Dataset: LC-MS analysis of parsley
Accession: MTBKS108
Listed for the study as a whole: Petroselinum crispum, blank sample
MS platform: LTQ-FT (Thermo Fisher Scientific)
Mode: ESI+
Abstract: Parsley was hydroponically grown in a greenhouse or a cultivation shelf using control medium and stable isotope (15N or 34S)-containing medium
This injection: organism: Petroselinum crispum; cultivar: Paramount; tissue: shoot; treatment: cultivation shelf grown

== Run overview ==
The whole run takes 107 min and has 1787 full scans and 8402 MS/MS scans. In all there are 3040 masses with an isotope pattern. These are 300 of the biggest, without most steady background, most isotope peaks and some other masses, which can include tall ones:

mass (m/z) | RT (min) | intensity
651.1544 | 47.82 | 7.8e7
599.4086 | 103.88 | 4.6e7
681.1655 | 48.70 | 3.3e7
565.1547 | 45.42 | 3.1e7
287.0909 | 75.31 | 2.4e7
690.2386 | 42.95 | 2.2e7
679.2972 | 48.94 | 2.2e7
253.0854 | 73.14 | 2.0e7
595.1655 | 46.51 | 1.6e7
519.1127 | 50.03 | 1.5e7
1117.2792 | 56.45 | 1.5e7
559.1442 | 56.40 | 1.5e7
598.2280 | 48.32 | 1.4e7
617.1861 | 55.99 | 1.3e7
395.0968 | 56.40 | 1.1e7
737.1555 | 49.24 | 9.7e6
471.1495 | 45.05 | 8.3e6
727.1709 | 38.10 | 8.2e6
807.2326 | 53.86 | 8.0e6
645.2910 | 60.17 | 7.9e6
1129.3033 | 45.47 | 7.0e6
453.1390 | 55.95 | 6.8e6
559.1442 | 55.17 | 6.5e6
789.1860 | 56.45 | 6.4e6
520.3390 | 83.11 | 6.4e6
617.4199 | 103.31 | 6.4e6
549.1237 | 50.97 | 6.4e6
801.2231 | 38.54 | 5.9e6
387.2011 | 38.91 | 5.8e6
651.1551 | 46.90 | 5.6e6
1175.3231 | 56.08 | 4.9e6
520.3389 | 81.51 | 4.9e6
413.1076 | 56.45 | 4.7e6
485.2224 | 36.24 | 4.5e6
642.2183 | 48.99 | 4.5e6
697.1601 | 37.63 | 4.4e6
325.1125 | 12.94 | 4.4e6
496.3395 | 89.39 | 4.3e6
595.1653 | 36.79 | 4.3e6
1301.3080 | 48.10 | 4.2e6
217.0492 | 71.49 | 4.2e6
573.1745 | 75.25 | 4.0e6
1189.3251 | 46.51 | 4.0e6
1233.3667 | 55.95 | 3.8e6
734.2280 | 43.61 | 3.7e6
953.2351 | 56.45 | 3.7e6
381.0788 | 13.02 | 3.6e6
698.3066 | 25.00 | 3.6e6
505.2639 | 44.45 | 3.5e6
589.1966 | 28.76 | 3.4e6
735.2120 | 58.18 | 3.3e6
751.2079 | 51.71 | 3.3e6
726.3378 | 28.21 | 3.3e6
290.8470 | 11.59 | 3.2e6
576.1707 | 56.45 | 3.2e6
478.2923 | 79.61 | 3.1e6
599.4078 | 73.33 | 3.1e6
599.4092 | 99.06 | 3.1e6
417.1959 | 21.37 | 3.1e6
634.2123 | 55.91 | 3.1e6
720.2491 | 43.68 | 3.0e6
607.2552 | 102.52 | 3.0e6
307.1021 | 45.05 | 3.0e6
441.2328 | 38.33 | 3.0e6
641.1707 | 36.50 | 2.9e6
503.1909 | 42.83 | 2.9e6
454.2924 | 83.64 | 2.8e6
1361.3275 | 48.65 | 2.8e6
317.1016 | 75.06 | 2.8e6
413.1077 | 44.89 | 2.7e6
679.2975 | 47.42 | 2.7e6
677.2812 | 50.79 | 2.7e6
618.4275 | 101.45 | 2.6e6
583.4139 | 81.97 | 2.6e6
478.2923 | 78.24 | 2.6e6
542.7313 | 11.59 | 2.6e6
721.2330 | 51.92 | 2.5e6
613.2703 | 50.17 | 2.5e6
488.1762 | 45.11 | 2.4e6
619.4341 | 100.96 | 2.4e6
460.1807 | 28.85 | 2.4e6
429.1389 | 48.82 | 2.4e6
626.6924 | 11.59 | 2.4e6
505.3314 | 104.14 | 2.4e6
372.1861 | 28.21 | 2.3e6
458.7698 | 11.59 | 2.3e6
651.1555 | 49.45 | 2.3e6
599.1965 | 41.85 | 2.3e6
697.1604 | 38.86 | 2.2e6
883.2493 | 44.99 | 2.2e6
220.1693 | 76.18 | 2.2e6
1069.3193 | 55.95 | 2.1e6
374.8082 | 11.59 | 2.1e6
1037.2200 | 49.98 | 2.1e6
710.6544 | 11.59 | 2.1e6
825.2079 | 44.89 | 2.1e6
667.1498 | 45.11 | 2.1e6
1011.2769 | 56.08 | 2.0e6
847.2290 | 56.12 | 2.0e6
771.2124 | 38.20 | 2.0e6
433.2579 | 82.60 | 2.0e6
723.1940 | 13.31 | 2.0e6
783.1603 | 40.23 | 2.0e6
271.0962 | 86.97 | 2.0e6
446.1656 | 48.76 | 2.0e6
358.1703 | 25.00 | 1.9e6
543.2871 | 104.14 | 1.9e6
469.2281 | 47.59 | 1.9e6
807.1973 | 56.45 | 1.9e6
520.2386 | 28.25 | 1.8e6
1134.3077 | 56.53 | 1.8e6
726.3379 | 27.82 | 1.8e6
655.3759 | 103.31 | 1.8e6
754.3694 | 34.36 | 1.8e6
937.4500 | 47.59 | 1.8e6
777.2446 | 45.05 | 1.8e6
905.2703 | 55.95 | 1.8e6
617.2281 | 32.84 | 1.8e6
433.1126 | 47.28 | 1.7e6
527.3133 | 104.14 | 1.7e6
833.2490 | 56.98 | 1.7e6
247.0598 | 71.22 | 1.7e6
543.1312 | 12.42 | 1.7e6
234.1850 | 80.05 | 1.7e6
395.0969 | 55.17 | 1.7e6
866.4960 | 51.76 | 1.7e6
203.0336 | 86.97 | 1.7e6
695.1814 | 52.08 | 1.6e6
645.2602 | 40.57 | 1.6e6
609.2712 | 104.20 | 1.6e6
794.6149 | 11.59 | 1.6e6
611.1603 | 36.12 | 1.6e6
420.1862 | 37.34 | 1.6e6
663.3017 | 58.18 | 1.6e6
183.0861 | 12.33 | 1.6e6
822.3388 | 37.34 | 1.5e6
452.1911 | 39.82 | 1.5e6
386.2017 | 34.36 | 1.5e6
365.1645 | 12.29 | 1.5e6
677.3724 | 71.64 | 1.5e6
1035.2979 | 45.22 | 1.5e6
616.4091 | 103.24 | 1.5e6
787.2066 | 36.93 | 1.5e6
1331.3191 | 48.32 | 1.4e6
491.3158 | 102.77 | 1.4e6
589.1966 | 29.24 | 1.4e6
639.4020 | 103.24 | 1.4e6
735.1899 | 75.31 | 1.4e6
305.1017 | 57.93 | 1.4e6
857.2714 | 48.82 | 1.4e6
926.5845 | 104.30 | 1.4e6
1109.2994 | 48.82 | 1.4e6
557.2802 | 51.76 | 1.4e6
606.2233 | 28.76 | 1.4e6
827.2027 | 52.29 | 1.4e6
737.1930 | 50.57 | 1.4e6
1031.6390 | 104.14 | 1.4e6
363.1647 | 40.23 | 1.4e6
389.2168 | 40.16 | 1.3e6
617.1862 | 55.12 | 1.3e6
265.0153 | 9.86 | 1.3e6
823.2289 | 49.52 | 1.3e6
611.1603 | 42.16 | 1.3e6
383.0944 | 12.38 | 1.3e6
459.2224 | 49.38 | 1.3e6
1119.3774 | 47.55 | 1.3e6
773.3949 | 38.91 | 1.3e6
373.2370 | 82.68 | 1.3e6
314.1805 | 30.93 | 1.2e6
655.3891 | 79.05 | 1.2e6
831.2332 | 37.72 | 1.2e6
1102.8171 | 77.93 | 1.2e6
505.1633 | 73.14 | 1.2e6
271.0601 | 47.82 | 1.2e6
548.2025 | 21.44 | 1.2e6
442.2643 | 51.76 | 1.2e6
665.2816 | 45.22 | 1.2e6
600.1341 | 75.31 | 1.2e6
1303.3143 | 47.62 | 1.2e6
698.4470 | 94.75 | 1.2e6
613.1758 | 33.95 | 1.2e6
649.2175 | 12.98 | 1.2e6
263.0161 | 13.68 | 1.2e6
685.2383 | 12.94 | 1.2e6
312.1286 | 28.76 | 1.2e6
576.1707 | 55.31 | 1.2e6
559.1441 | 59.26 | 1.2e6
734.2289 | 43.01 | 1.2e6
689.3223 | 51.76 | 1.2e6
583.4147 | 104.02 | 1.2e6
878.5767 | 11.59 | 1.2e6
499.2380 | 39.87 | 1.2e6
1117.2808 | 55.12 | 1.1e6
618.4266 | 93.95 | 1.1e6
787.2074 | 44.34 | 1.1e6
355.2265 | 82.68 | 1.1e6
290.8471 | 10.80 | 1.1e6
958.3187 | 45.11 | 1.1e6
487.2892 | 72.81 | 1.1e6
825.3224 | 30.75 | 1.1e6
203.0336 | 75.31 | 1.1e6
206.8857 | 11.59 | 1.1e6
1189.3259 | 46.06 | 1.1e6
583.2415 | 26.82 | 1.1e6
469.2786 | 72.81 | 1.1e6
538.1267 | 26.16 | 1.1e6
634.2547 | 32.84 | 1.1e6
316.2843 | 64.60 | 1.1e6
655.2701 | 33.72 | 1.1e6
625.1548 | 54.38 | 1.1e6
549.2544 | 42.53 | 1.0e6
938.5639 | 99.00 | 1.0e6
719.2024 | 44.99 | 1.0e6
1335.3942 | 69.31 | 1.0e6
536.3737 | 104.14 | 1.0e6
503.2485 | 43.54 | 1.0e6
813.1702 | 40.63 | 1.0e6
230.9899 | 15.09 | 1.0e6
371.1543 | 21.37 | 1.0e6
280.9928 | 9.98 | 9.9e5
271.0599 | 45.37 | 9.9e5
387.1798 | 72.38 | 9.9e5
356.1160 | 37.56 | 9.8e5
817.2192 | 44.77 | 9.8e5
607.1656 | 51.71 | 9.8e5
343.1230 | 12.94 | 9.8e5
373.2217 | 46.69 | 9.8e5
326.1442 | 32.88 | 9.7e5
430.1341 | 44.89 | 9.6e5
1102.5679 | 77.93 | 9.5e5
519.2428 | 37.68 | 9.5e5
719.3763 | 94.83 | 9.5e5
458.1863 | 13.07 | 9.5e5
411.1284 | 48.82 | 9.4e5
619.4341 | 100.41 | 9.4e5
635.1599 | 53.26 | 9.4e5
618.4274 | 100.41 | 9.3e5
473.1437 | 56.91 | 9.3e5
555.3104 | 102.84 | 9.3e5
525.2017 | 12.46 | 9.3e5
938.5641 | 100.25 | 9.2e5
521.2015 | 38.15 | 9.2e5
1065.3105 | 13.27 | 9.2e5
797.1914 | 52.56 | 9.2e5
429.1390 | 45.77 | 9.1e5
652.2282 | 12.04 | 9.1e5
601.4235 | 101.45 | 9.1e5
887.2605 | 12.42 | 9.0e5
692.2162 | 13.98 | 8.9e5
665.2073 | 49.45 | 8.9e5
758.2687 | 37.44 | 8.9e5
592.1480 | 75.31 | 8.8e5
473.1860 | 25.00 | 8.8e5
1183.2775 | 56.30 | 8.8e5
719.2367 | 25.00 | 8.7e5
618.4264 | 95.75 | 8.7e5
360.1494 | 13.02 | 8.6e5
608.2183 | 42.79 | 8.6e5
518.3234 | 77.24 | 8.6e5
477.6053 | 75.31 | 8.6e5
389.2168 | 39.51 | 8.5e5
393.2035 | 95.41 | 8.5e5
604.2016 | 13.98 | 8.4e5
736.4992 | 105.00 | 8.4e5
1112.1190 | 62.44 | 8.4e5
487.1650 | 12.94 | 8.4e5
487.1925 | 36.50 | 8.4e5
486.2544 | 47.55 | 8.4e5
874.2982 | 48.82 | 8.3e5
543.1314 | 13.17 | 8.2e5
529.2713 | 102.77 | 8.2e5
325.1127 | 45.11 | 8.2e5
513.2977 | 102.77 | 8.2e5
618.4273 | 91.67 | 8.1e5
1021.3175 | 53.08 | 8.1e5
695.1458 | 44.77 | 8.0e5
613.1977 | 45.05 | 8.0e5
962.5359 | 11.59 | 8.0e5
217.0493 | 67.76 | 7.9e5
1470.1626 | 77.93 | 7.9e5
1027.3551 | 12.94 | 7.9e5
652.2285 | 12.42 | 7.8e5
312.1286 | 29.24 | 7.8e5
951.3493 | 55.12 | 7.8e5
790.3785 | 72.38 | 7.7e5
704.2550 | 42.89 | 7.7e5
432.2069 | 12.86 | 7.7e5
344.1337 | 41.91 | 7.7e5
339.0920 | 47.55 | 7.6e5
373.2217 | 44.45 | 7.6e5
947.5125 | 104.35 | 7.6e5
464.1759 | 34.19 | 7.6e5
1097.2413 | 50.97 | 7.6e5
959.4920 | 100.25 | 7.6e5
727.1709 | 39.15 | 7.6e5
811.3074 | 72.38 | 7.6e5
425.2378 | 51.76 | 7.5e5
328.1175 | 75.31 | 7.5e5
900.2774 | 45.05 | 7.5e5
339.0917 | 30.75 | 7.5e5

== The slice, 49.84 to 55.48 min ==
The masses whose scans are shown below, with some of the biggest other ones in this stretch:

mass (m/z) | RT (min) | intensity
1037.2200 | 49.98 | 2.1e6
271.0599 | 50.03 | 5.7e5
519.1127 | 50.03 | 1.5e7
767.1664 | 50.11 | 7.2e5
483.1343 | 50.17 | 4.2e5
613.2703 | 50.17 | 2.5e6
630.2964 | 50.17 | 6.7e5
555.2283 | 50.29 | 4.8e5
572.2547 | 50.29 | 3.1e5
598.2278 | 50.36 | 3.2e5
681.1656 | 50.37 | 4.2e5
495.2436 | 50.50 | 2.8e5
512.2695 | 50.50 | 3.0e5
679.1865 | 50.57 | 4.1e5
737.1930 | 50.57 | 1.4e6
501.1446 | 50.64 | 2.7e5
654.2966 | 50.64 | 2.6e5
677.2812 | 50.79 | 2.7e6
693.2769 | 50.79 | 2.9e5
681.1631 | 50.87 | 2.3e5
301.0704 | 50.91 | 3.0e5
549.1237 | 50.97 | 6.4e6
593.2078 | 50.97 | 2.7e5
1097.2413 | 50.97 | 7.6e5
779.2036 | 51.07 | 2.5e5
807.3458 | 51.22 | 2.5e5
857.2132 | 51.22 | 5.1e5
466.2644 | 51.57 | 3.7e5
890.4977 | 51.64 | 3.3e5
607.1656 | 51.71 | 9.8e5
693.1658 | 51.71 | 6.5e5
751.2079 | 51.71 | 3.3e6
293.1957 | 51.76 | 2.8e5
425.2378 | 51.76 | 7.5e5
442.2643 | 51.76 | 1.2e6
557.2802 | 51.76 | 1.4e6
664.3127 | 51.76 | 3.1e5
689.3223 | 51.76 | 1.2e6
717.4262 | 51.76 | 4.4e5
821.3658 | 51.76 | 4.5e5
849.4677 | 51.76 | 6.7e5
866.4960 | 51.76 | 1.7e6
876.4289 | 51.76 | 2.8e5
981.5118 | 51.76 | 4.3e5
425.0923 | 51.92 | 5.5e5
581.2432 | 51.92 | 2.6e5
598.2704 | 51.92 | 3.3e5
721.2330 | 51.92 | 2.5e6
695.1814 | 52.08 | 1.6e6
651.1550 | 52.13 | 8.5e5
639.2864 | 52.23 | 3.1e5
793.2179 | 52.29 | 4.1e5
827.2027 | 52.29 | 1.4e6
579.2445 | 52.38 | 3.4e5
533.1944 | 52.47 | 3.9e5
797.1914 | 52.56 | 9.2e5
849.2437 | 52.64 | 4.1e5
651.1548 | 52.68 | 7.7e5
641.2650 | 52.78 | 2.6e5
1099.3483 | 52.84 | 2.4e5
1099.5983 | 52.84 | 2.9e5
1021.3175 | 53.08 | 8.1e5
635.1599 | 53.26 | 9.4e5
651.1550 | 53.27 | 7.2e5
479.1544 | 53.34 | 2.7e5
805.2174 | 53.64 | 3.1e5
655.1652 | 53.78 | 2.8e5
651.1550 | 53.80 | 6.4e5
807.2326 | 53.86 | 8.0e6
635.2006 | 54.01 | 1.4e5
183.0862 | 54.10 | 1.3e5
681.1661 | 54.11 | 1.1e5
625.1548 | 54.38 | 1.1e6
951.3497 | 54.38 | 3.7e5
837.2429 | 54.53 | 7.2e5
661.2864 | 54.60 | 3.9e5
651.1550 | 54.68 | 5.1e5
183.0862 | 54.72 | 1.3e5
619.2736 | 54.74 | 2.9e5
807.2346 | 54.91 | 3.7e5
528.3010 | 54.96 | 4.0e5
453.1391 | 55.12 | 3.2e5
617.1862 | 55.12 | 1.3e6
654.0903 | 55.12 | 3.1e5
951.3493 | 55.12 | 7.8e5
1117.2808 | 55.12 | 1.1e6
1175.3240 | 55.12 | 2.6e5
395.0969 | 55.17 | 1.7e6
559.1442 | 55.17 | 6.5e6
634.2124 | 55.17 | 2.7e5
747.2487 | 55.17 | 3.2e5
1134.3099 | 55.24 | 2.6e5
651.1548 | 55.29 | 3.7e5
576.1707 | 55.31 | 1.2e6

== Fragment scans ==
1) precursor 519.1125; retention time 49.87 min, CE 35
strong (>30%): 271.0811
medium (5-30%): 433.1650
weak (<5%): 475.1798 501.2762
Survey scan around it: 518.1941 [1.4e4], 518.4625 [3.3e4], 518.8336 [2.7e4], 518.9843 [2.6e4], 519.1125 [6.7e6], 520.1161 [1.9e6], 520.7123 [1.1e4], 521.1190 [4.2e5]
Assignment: Best ion formula, uncertain: C24H23O13+. A better scan would help confirm this. Estimated probability 0.88.
Structure candidates, most likely first:
  0.07 Pelargonidin 3-O-(6-O-malonyl-glucoside), O=C(O)CC(=O)OCC1OC(Oc2cc3c(O)cc(O)cc3[o+]c2-c2ccc(O)cc2)C(O)C(O)C1O as [M]+
  0.03 Malonylgenistin, O=C(O)CC(=O)OCC1OC(Oc2cc(O)c3c(=O)c(-c4ccc(O)cc4)coc3c2)C(O)C(O)C1O as [M+H]+
  0.90 none of these
Assigned peaks:
  m/z 271.0811 C12H15O7+

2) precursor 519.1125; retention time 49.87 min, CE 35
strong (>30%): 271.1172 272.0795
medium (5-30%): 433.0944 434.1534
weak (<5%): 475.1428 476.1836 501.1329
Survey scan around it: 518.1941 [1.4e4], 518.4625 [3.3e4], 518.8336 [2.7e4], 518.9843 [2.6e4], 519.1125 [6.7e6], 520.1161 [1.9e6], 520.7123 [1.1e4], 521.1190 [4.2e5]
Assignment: Best ion formula, uncertain: C24H23O13+. A better scan would help confirm this.

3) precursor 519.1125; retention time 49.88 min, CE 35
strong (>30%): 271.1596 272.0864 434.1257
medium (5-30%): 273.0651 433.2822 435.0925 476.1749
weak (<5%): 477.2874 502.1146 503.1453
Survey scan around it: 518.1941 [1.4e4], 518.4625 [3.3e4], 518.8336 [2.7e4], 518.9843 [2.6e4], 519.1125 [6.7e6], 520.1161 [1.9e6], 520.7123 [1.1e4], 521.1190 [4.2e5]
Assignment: Best ion formula, uncertain: C24H23O13+. A better scan would help confirm this. Some main peaks are unassigned, so the spectrum may be mixed.

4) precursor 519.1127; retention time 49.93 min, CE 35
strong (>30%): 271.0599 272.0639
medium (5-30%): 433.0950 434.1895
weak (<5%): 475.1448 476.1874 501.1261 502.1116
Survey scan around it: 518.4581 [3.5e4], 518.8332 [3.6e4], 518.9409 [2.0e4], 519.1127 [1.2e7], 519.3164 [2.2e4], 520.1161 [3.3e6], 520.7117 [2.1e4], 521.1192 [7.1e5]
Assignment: Best ion formula, uncertain: C24H23O13+. A better scan would help confirm this. Estimated probability 0.88.
Structure candidates, most likely first:
  0.07 Pelargonidin 3-O-(6-O-malonyl-glucoside), O=C(O)CC(=O)OCC1OC(Oc2cc3c(O)cc(O)cc3[o+]c2-c2ccc(O)cc2)C(O)C(O)C1O as [M]+
  0.03 Malonylgenistin, O=C(O)CC(=O)OCC1OC(Oc2cc(O)c3c(=O)c(-c4ccc(O)cc4)coc3c2)C(O)C(O)C1O as [M+H]+
  0.90 none of these
Assigned peaks:
  m/z 271.0599 C15H11O5+

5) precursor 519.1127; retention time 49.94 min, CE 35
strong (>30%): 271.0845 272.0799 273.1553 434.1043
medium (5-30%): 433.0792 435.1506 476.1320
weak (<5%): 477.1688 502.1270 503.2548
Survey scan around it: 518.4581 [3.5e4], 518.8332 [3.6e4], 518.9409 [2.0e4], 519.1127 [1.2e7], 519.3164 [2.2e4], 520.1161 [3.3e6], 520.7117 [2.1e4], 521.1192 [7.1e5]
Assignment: Best ion formula, uncertain: C24H23O13+. A better scan would help confirm this. Some main peaks are unassigned, so the spectrum may be mixed.

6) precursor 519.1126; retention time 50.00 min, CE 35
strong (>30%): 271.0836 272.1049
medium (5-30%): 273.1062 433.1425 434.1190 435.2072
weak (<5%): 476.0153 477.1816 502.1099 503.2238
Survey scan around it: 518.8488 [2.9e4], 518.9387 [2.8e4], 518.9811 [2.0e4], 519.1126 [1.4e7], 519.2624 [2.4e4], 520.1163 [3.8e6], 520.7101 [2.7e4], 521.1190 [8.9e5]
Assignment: Best ion formula, uncertain: C24H23O13+. A better scan would help confirm this. Estimated probability 0.88.
Structure candidates, most likely first:
  0.07 Pelargonidin 3-O-(6-O-malonyl-glucoside), O=C(O)CC(=O)OCC1OC(Oc2cc3c(O)cc(O)cc3[o+]c2-c2ccc(O)cc2)C(O)C(O)C1O as [M]+
  0.03 Malonylgenistin, O=C(O)CC(=O)OCC1OC(Oc2cc(O)c3c(=O)c(-c4ccc(O)cc4)coc3c2)C(O)C(O)C1O as [M+H]+
  0.90 none of these
Assigned peaks:
  m/z 434.1190 C21H22O10+•
  m/z 272.1049 C16H16O4+•

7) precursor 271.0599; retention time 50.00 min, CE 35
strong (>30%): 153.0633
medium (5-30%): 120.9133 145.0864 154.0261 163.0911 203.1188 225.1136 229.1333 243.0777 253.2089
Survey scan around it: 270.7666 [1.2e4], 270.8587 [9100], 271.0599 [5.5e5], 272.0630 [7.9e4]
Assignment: Appears at about the same time as scan 4, whose fragments include this mass, so it may be a piece broken off in the ion source. From this scan alone: Best ion formula, uncertain: C15H11O5+. Possibly formed in the source. Some main peaks are unassigned, so the spectrum may be mixed.

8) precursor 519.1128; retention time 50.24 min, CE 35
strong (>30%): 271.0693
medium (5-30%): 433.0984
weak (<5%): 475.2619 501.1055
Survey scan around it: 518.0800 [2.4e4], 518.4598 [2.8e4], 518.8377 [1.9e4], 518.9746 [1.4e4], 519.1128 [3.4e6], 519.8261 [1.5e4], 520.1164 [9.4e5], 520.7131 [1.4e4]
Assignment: Best ion formula, uncertain: C24H23O13+. A better scan would help confirm this. Some main peaks are unassigned, so the spectrum may be mixed.

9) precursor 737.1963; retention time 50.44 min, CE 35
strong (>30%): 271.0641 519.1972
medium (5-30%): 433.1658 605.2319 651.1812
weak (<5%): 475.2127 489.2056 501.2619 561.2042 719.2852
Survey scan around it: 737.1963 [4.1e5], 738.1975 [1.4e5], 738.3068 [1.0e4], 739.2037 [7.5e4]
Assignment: Candidate ion formulas, none certain: C35H39NaO14P+, score 0.17.

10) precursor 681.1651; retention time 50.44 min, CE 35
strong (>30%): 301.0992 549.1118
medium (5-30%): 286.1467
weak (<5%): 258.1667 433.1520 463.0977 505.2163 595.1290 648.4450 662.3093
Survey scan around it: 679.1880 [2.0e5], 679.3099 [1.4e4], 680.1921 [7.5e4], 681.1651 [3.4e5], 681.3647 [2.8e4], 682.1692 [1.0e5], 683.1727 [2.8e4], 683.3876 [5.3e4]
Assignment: Best ion formula, uncertain: C30H33O18+. A better scan would help confirm this.

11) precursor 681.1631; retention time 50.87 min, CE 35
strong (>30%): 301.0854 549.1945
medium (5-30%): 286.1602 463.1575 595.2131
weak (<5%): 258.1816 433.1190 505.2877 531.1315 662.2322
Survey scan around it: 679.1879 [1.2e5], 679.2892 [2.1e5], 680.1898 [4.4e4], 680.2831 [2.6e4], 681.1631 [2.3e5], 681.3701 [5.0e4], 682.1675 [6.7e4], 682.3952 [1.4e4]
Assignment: Candidate ion formulas, none certain: C25H33N2O20+, score 0.13.

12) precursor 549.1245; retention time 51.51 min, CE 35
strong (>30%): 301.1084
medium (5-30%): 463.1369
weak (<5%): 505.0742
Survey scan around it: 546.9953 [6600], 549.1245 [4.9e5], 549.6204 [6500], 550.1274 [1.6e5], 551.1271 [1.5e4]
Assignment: Best ion formula, uncertain: C25H25O14+. A better scan would help confirm this. Estimated probability 0.89.
Structure candidates, most likely first:
  0.13 Peonidin 3-(6''-malonyl-glucoside), COc1cc(-c2[o+]c3cc(O)cc(O)c3cc2OC2OC(COC(=O)CC(=O)O)C(O)C(O)C2O)ccc1O as [M]+
  0.07 Chrysoeriol 7-O-(6''-malonyl-glucoside), COc1cc(-c2cc(=O)c3c(O)cc(OC4OC(COC(=O)CC(=O)O)C(O)C(O)C4O)cc3o2)ccc1O as [M+H]+
  0.05 Luteolin 4'-methyl ether 7-(6''-malonylglucoside), COc1ccc(-c2cc(=O)c3c(O)cc(OC4OC(COC(=O)CC(=O)O)C(O)C(O)C4O)cc3o2)cc1O as [M+H]+
  0.75 none of these
Assigned peaks:
  m/z 301.1084 C17H17O5+

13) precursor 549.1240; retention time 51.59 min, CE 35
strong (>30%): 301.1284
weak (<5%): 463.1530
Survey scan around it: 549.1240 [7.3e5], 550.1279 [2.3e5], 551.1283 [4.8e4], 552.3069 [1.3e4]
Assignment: Best ion formula, uncertain: C25H25O14+. A better scan would help confirm this.

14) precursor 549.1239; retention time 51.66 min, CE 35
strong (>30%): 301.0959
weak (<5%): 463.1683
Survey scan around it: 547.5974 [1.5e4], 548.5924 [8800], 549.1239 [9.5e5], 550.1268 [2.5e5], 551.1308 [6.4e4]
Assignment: Best ion formula, uncertain: C25H25O14+. A better scan would help confirm this. Some main peaks are unassigned, so the spectrum may be mixed.

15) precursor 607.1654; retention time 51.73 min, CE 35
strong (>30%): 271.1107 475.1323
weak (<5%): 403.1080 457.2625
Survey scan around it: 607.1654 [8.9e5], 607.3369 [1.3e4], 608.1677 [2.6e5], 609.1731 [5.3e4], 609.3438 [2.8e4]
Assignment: Best ion formula, uncertain: C28H31O15+. Estimated probability 0.67.
Assigned peaks:
  m/z 271.1107 C20H15O+

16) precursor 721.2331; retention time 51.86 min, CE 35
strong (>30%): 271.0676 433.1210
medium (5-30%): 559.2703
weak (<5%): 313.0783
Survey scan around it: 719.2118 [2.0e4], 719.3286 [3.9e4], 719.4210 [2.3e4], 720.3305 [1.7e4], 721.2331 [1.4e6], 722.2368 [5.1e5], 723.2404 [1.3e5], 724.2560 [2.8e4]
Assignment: Best ion formula, uncertain: C34H41O17+. A better scan would help confirm this.

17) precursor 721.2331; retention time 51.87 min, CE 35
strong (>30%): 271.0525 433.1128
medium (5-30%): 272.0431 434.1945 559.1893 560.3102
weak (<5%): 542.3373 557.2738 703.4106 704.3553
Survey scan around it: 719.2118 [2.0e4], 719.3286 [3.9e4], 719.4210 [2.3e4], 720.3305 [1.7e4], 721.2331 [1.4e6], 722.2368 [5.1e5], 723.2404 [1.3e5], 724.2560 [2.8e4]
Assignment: Best ion formula, uncertain: C34H41O17+. A better scan would help confirm this.

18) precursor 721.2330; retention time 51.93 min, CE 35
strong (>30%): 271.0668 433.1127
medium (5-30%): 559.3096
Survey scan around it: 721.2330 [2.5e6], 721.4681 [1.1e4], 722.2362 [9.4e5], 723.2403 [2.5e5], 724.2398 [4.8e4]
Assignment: Best ion formula, uncertain: C34H41O17+. Estimated probability 0.72.
Assigned peaks:
  m/z 433.1127 C21H21O10+
  m/z 271.0668 C8H15O10+

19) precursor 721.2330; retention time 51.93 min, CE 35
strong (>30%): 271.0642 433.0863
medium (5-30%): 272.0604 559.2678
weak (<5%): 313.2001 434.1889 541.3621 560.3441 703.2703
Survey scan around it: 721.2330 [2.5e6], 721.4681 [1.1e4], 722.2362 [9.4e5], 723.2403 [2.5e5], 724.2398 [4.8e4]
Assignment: Best ion formula, uncertain: C34H41O17+. A better scan would help confirm this.

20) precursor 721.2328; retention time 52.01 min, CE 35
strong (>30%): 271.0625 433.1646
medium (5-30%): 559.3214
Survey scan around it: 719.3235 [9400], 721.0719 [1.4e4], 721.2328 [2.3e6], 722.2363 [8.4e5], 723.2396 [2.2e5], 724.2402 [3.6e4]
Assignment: Best ion formula, uncertain: C34H41O17+. A better scan would help confirm this.

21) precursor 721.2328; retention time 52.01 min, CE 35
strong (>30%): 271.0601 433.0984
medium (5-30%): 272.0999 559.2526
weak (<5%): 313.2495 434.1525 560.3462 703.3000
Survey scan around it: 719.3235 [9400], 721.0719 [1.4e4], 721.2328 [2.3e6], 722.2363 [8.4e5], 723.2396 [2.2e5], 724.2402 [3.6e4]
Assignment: Best ion formula, uncertain: C34H41O17+. Estimated probability 0.50.
Assigned peaks:
  m/z 559.2526 C30H39O10+
  m/z 433.0984 C17H21O13+
  m/z 271.0601 C15H11O5+

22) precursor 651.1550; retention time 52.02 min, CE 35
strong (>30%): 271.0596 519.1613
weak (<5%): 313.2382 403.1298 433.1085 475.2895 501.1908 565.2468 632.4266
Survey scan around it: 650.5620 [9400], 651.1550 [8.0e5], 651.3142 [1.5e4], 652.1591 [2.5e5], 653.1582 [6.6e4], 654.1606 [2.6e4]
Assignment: Candidate ion formulas, none certain: C21H37N2O17P2+, score 0.13.

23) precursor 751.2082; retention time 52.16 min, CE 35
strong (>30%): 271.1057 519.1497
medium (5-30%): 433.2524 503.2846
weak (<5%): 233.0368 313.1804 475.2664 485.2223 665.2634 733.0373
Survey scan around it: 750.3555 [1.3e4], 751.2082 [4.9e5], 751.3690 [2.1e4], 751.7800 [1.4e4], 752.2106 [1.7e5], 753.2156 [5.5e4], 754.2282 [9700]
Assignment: Candidate ion formulas, none certain: C26H45N2O19P2+, score 0.31.

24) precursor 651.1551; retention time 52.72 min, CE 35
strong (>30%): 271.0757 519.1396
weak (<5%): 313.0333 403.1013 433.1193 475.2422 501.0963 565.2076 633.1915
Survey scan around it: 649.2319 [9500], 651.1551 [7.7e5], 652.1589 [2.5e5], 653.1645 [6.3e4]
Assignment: Candidate ion formulas, none certain: C21H37N2O17P2+, score 0.32; C33H33O10P2+, score 0.09.

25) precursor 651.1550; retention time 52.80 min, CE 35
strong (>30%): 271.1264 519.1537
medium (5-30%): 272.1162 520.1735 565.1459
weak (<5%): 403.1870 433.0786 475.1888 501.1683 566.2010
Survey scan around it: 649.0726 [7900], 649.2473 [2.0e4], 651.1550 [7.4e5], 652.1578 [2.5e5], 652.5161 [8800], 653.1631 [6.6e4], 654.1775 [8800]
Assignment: Candidate ion formulas, none certain: C37H26F3N2O4S+, score 0.31.

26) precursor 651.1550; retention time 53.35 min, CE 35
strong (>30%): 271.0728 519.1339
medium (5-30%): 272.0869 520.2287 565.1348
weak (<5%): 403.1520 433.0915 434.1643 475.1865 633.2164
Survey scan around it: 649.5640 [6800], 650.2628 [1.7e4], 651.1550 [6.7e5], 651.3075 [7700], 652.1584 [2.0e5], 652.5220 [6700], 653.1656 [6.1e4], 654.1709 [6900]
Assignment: The ion is C29H31O17+. A better scan would help confirm this.

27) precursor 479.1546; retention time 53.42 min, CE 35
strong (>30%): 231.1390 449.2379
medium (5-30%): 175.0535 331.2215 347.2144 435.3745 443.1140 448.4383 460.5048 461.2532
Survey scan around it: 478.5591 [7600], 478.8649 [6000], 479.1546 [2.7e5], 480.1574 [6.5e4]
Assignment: Best ion formula, uncertain: C23H27O11+. Some main peaks are unassigned, so the spectrum may be mixed.

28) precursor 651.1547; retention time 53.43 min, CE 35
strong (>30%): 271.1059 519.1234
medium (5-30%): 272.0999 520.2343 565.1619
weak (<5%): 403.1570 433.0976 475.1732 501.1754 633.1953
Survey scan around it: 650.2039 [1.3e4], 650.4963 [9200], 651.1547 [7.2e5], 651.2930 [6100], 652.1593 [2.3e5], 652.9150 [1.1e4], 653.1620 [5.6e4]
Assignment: The ion is C29H31O17+. A better scan would help confirm this. Some main peaks are unassigned, so the spectrum may be mixed.

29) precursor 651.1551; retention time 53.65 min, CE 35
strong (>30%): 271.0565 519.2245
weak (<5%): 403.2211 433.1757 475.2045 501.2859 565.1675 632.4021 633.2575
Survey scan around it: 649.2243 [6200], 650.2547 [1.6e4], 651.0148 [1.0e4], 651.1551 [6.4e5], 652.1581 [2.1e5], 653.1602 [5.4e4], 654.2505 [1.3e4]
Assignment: The ion is C29H31O17+. A better scan would help confirm this.

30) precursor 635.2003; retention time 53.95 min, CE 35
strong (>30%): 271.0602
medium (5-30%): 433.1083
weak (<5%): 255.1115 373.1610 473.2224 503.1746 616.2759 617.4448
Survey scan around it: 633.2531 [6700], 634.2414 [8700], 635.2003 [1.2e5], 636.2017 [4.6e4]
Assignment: Candidate ion formulas, none certain: C34H32N2NaO9+, score 0.39.

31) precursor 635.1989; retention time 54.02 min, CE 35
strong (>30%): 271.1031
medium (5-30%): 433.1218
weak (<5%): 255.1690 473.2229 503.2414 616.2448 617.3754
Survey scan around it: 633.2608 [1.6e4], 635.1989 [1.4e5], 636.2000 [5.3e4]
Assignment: Candidate ion formulas, none certain: C34H32N2NaO9+, score 0.28.

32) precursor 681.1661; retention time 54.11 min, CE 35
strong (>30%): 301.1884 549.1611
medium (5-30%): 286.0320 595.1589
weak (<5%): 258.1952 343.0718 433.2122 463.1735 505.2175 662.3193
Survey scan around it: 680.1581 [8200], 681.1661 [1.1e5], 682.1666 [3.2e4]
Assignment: Best ion formula, uncertain: C30H33O18+. A better scan would help confirm this. Some main peaks are unassigned, so the spectrum may be mixed.

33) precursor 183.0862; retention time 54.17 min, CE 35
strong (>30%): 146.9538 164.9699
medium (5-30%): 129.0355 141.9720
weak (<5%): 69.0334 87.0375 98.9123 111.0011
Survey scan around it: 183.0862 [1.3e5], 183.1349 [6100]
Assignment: Best ion formula, uncertain: C6H15O6+. Some main peaks are unassigned, so the spectrum may be mixed.

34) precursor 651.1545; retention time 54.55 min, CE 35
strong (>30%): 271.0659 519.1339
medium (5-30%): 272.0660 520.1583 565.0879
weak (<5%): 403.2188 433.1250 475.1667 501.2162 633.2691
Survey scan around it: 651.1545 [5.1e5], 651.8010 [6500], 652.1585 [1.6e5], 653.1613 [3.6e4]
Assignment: Candidate ion formulas, none certain: C23H32N4O16P+, score 0.17.

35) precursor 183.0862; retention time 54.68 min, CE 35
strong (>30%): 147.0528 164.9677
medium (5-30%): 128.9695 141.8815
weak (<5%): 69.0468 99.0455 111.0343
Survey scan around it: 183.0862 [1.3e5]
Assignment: Best ion formula, uncertain: C6H15O6+. Some main peaks are unassigned, so the spectrum may be mixed.

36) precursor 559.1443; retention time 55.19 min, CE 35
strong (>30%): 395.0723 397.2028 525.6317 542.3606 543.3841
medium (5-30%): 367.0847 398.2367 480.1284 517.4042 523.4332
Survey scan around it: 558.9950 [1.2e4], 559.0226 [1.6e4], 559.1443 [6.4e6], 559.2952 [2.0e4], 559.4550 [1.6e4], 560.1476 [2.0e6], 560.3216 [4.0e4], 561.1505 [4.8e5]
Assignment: Best ion formula, uncertain: C27H27O13+. Some main peaks are unassigned, so the spectrum may be mixed.

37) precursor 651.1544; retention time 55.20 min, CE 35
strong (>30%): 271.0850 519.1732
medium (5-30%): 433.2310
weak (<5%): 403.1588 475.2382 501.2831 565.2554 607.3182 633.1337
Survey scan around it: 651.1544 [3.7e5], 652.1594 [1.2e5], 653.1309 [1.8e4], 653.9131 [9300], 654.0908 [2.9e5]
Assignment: The ion is C29H31O17+. A better scan would help confirm this. Some main peaks are unassigned, so the spectrum may be mixed.

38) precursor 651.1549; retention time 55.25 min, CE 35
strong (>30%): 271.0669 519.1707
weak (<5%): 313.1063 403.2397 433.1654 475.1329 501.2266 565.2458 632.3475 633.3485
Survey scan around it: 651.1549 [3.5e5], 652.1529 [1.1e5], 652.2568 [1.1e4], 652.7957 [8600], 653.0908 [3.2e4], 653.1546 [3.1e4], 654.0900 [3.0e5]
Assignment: The ion is C29H31O17+. A better scan would help confirm this. Estimated probability 0.98.
Assigned peaks:
  m/z 433.1654 C26H25O6+
  m/z 271.0669 C8H15O10+

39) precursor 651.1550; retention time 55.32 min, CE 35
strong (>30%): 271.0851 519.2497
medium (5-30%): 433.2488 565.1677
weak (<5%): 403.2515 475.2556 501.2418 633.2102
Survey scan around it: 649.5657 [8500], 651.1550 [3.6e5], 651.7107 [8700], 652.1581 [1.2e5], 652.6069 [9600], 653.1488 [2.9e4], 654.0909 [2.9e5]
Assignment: The ion is C29H31O17+. A better scan would help confirm this. Some main peaks are unassigned, so the spectrum may be mixed.

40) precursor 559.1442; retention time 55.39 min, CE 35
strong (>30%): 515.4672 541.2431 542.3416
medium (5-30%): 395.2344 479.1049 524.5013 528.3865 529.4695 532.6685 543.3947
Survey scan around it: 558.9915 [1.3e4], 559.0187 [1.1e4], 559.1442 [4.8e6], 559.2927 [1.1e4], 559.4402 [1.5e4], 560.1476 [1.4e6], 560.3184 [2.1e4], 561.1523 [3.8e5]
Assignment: Best ion formula, uncertain: C27H27O13+. Some main peaks are unassigned, so the spectrum may be mixed.

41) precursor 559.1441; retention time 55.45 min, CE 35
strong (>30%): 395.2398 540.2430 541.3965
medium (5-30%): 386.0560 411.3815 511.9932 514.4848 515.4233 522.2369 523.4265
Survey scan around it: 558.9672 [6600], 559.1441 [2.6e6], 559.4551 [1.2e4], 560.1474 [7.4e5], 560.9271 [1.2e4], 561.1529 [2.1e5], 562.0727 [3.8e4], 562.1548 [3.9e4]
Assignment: Best ion formula, uncertain: C27H27O13+. Some main peaks are unassigned, so the spectrum may be mixed.

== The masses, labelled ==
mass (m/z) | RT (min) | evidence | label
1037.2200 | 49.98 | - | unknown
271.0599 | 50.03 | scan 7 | tentatively C15H11O5+ (the spectrum may be mixed)
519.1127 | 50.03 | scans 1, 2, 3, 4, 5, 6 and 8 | tentatively C24H23O13+
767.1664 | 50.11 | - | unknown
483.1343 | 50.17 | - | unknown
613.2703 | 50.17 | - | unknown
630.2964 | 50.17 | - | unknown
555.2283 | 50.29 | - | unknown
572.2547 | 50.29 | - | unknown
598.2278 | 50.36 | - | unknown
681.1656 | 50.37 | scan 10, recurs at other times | tentatively C30H33O18+ (perhaps background, or a peak's tail)
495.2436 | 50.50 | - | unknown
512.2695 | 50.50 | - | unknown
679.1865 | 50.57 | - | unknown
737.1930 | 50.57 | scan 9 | unknown
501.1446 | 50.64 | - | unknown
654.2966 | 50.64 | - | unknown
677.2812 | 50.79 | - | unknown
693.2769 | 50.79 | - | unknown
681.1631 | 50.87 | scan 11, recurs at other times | unknown (perhaps background, or a peak's tail)
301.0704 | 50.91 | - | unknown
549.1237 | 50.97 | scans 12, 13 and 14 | tentatively C25H25O14+
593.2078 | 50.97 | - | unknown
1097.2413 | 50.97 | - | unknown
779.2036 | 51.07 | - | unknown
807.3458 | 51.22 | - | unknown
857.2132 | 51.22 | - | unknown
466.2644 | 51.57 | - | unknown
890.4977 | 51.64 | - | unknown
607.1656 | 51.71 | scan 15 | tentatively C28H31O15+
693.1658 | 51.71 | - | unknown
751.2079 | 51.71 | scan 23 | unknown
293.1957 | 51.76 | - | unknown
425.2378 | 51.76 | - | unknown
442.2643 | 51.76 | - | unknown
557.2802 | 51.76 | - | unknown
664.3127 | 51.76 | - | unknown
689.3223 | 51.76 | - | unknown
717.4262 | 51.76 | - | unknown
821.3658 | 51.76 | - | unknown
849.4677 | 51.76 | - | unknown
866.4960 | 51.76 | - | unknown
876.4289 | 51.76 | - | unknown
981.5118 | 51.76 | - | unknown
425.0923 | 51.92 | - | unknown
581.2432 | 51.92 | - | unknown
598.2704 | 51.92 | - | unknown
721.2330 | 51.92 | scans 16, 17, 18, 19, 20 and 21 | tentatively C34H41O17+
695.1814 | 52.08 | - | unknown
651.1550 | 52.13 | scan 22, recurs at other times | unknown (perhaps background, or a peak's tail)
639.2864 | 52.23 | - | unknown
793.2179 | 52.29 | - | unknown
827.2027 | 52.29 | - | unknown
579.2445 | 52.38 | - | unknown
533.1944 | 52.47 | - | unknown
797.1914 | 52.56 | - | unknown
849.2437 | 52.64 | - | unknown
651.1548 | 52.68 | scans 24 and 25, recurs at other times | unknown (perhaps background, or a peak's tail)
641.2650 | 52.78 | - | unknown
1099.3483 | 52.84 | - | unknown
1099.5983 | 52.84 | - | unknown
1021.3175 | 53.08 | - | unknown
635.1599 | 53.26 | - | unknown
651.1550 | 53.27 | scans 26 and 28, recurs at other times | probably C29H31O17+ (perhaps background, or a peak's tail)
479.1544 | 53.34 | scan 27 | tentatively C23H27O11+ (the spectrum may be mixed)
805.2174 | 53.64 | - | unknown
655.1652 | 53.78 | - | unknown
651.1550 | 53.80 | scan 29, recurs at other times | probably C29H31O17+ (perhaps background, or a peak's tail)
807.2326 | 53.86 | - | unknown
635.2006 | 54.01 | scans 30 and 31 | unknown
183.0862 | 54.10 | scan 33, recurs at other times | tentatively C6H15O6+ (the spectrum may be mixed) (perhaps background, or a peak's tail)
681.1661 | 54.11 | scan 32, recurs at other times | tentatively C30H33O18+ (the spectrum may be mixed) (perhaps background, or a peak's tail)
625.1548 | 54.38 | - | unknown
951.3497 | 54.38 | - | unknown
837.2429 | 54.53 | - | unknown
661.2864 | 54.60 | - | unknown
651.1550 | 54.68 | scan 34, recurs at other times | unknown (perhaps background, or a peak's tail)
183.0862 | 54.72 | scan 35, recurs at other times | tentatively C6H15O6+ (the spectrum may be mixed) (perhaps background, or a peak's tail)
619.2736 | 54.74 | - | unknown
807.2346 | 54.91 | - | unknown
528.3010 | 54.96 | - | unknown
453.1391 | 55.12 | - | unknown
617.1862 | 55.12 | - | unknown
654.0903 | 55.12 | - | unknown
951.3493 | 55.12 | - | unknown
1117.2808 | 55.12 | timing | probably [2M+H]+ of the molecule that gives 559.1442 (tentatively C27H26O13)
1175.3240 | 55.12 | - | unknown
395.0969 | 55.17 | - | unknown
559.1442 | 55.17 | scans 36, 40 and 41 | tentatively C27H27O13+ (the spectrum may be mixed), which with 1117.2808 and 1134.3099 fits [M+H]+ of C27H26O13
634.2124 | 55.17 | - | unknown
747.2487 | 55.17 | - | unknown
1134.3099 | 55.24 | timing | probably [2M+NH4]+ of the molecule that gives 559.1442 (tentatively C27H26O13)
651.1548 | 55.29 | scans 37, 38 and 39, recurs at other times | probably C29H31O17+ (the spectrum may be mixed) (perhaps background, or a peak's tail)
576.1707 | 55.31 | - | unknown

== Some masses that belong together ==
- At 55.17 min, 3 masses probably come from one molecule, C27H26O13: 559.1442 [M+H]+, 1117.2808 [2M+H]+ and 1134.3099 [2M+NH4]+.